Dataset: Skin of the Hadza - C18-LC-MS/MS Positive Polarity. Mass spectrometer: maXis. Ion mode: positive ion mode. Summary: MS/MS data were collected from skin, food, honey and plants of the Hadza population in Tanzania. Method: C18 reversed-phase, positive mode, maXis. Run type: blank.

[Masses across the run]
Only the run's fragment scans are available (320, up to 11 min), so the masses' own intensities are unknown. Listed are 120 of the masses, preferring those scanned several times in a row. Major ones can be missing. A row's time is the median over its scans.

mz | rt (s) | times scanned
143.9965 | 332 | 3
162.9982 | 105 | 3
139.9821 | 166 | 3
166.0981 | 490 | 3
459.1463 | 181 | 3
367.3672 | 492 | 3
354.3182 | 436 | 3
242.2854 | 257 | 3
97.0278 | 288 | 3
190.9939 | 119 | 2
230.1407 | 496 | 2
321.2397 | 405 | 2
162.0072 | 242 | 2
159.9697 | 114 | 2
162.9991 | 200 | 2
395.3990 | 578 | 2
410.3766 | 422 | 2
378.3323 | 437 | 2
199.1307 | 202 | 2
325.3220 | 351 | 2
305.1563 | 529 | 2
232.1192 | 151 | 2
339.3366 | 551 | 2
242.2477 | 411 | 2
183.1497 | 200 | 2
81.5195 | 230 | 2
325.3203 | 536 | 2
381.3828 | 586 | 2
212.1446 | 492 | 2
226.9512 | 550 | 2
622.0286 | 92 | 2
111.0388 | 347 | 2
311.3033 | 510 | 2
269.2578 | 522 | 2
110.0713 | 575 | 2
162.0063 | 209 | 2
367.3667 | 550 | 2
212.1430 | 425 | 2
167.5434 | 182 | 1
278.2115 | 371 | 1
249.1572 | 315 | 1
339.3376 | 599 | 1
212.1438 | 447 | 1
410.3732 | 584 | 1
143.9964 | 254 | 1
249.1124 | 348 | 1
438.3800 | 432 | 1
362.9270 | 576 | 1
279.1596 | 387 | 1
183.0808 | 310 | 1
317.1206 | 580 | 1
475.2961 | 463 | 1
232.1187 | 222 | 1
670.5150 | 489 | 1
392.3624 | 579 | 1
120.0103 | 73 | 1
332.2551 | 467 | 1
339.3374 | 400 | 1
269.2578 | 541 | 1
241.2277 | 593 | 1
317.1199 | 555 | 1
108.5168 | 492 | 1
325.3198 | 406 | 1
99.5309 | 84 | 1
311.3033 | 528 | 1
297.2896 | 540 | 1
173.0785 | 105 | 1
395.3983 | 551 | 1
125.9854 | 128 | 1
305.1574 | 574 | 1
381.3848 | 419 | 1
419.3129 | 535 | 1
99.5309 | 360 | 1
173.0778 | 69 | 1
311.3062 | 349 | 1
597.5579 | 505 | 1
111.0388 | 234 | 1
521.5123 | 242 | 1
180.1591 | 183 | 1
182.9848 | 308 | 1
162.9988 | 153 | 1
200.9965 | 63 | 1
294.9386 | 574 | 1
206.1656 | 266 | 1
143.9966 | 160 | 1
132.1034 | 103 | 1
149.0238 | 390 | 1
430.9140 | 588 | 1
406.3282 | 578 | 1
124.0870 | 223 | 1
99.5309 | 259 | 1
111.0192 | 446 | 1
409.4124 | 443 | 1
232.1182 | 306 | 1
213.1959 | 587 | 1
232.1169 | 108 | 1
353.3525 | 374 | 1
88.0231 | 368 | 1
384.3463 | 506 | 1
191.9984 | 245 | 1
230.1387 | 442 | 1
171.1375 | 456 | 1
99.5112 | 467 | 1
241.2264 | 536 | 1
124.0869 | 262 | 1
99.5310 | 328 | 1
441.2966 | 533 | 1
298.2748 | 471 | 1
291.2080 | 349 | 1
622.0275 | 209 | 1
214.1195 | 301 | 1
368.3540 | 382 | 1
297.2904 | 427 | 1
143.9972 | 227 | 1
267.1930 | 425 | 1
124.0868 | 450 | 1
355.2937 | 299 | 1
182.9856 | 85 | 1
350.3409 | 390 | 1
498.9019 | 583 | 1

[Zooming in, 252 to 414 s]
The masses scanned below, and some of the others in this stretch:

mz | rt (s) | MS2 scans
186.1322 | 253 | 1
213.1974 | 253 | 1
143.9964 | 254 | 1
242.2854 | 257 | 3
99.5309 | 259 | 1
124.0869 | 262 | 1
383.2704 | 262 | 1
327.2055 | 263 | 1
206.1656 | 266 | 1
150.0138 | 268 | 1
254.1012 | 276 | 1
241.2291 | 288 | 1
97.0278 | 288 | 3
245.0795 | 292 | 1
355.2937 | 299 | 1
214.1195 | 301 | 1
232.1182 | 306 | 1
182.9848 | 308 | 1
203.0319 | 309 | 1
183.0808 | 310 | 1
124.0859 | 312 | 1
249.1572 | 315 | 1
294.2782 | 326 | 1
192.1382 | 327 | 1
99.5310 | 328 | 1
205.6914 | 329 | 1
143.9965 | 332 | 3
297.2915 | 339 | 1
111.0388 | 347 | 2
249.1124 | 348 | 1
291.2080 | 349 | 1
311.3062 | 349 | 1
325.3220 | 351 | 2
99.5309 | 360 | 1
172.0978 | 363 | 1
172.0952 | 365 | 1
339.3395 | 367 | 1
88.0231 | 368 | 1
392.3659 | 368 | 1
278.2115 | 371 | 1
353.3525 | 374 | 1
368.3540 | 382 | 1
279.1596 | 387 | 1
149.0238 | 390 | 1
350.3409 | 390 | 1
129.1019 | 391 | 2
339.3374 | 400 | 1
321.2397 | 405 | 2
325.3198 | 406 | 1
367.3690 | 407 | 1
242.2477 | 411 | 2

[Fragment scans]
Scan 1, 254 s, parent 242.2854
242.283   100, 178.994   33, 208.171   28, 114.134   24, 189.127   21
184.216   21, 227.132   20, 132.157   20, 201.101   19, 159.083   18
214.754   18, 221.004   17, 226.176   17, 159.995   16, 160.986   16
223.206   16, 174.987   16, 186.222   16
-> Tentative composition C16H36N+. Much of the strong signal is not assigned to this ion.

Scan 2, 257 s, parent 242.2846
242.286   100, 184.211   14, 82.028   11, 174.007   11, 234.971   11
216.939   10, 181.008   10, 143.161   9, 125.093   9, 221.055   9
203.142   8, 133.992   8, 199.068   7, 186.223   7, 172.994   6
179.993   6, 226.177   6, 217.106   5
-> Tentative composition C16H36N+.

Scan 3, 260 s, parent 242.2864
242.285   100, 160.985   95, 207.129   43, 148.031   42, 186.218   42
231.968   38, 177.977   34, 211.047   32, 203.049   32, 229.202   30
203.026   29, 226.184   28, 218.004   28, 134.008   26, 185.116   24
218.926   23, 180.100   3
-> Tentative composition C16H36N+. A better scan would help confirm this. Much of the strong signal is not assigned to this ion.

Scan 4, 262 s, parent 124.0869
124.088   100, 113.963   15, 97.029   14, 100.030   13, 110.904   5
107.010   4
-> Tentative composition C6H10N3+.

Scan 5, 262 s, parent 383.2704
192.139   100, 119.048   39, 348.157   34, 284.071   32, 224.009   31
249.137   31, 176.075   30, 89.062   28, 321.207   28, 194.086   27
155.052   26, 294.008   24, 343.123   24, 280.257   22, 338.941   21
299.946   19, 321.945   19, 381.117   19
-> Ion formula C24H35N2O2+; adduct and structure open. A better scan would help confirm this. Much of the strong signal is not assigned to this ion.

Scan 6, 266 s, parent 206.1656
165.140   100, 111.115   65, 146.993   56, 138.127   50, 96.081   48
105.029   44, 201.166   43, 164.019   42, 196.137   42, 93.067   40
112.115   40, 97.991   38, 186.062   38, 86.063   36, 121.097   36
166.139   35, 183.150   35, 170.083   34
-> Tentative composition C12H20N3+. This ion alone may not settle the call. Much of the strong signal is not assigned to this ion.

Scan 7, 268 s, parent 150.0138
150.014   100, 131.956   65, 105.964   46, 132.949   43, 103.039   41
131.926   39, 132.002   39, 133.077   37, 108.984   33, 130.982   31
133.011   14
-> Mass differences fit H2O to 132.002.

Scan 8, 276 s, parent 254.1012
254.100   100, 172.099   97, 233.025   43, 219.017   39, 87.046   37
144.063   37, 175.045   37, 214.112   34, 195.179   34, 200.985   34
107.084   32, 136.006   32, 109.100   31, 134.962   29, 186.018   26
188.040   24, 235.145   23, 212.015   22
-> Tentative composition C10H17NNaO5+.

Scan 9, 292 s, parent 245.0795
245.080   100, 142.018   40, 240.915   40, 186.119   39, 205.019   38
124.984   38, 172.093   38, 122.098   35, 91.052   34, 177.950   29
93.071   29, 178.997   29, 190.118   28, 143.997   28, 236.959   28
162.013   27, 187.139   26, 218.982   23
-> Ion formula C12H14NaO4+; adduct and structure open. This ion alone may not settle the call. Much of the strong signal is not assigned to this ion.

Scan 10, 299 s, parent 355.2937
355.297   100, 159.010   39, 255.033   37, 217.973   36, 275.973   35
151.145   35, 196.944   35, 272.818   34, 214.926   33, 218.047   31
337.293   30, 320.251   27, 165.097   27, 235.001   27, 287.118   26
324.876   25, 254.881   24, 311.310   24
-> Tentative composition C20H39N2O3+. A better scan would help confirm this. Much of the strong signal is not assigned to this ion.

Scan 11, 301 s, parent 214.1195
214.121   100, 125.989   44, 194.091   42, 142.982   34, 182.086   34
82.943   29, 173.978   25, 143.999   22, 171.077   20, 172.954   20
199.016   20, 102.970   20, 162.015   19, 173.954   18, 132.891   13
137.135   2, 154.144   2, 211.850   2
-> Tentative composition C12H17NNaO+. This ion alone may not settle the call. Much of the strong signal is not assigned to this ion.

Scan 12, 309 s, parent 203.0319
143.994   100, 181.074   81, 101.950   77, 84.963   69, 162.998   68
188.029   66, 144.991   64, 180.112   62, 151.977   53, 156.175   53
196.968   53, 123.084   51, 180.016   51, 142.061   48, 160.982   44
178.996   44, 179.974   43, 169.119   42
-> No annotation.

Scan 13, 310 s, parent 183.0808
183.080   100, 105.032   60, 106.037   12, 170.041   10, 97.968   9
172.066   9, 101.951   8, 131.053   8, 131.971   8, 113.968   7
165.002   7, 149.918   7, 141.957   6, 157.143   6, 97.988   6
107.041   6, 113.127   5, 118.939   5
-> Tentative composition C13H11O+.

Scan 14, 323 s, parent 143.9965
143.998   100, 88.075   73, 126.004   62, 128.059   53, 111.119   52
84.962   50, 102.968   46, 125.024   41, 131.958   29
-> Likely inorganic or metal-containing ion. A better scan would help confirm this. Estimated probability 0.69.

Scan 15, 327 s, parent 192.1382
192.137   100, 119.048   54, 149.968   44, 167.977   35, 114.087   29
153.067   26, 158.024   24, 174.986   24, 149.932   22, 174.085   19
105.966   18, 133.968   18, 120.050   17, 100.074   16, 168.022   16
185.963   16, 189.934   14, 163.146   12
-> Tentative composition C12H18NO+. A better scan would help confirm this. Much of the strong signal is not assigned to this ion.

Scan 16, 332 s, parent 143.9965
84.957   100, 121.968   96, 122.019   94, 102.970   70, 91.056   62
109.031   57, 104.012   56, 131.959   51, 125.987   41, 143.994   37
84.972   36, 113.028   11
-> Likely inorganic or metal-containing ion. A better scan would help confirm this. Estimated probability 0.73.

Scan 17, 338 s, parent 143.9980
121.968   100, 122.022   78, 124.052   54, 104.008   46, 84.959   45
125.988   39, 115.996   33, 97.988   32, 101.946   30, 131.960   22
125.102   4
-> Likely inorganic or metal-containing ion. A better scan would help confirm this. Estimated probability 0.67.

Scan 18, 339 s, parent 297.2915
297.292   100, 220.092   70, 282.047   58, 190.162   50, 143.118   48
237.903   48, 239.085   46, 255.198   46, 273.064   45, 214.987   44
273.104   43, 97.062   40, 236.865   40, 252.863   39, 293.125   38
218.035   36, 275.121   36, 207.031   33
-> Tentative composition C18H37N2O+. A better scan would help confirm this. Much of the strong signal is not assigned to this ion.

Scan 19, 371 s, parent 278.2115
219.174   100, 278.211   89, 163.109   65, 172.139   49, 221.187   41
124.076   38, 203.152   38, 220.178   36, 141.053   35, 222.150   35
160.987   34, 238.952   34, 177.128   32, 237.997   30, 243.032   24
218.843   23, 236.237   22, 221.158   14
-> Tentative composition C17H28NO2+. Much of the strong signal is not assigned to this ion.

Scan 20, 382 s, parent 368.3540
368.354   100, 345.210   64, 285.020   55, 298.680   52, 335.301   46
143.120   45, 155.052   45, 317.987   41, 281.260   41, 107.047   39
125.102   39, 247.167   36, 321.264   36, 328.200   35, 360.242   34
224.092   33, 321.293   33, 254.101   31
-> Tentative composition C23H46NO2+. A better scan would help confirm this. Much of the strong signal is not assigned to this ion.

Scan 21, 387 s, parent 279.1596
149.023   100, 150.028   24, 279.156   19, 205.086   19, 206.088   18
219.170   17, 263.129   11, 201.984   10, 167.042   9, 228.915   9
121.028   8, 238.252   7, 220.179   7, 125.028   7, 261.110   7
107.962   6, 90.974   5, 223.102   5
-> [M+H]+ of C16H22O4; a weak lead is Dibutyl phthalate, CCCCOC(=O)c1ccccc1C(=O)OCCCC or something close to it. Estimated probability 0.60.
Assigned peaks: 263.129: C15H19O4+ loss of CH4; 205.086: C12H13O3+ loss of C4H10O; 149.023: C8H5O3+ loss of C8H18O; 121.028: C7H5O2+ loss of C9H18O2
Chance of each structure for C16H22O4 [M+H]+: Dibutyl phthalate, CCCCOC(=O)c1ccccc1C(=O)OCCCC, p=0.21; Diisobutyl phthalate, CC(C)COC(=O)c1ccccc1C(=O)OCC(C)C, p=0.03; other, p=0.76

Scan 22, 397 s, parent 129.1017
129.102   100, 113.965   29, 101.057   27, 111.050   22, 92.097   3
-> Tentative composition C6H13N2O+. A better scan would help confirm this.

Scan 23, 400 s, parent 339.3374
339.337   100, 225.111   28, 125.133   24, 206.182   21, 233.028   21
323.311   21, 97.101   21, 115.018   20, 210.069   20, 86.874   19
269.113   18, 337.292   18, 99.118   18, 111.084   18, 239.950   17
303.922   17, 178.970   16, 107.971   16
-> No confident match or formula.

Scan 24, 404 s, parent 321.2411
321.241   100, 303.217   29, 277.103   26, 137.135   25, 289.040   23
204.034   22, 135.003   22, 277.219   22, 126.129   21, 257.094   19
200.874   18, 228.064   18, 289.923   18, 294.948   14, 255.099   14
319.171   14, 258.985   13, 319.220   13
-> Ion formula C18H34NaO3+; adduct and structure open. This ion alone may not settle the call. Much of the strong signal is not assigned to this ion.

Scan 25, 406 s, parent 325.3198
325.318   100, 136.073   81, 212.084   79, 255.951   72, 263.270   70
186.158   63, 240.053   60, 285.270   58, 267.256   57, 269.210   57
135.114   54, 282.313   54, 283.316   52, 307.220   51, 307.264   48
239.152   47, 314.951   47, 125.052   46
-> Mass differences fit HNCO to 282.313.

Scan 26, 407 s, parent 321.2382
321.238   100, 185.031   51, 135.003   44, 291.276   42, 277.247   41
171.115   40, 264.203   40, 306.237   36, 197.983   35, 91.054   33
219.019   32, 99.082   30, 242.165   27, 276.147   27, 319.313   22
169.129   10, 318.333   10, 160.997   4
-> Mass differences fit CO2 to 277.247.

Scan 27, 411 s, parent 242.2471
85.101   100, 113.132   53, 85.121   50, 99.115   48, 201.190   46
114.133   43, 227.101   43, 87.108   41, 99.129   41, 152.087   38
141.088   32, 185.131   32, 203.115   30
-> Ion formula C15H32NO+; adduct and structure open. A better scan would help confirm this. Much of the strong signal is not assigned to this ion.

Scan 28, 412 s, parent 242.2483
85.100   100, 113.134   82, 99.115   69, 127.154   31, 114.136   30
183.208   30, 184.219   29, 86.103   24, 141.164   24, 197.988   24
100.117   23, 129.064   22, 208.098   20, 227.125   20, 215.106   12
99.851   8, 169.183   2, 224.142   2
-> Tentative composition C15H32NO+. Much of the strong signal is not assigned to this ion.

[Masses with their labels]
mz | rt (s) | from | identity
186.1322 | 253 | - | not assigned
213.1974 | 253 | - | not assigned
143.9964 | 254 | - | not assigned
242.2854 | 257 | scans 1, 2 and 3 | tentatively C16H36N+ (the spectrum may be mixed)
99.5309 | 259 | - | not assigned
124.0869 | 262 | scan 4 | tentatively C6H10N3+
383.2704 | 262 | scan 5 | probably C24H35N2O2+ (the spectrum may be mixed)
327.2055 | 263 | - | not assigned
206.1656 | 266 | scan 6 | tentatively C12H20N3+ (the spectrum may be mixed)
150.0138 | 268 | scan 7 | not assigned
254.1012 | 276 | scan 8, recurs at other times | tentatively C10H17NNaO5+ (perhaps background, or a peak's tail)
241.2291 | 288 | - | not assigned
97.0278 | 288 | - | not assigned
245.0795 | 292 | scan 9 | probably C12H14NaO4+ (the spectrum may be mixed)
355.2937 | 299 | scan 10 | tentatively C20H39N2O3+ (the spectrum may be mixed)
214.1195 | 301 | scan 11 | tentatively C12H17NNaO+ (the spectrum may be mixed)
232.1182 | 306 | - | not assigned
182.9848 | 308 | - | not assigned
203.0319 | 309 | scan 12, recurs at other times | not assigned (perhaps background, or a peak's tail)
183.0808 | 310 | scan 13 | tentatively C13H11O+
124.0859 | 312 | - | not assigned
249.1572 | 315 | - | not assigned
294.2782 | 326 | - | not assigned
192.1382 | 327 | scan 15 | tentatively C12H18NO+ (the spectrum may be mixed)
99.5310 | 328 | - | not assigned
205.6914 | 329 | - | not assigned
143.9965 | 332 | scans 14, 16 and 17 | probably an inorganic or metal-containing ion
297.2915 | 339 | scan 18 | tentatively C18H37N2O+ (the spectrum may be mixed)
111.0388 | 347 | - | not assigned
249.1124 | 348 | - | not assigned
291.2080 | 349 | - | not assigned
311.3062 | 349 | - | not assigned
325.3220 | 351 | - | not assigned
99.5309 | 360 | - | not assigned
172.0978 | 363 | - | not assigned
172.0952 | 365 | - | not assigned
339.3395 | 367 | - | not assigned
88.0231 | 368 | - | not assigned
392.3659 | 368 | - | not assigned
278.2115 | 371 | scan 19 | tentatively C17H28NO2+ (the spectrum may be mixed)
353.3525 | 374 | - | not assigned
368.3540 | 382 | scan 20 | tentatively C23H46NO2+ (the spectrum may be mixed)
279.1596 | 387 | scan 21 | tentatively Dibutyl phthalate or an isomer, C16H22O4 [M+H]+, usually a lab contaminant
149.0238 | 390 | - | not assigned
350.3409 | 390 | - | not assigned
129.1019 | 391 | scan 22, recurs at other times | tentatively C6H13N2O+ (perhaps background, or a peak's tail)
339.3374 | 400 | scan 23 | not assigned
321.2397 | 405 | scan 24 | probably C18H34NaO3+ (the spectrum may be mixed)
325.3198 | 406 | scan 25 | not assigned
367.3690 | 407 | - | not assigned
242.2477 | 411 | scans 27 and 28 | probably C15H32NO+ (the spectrum may be mixed)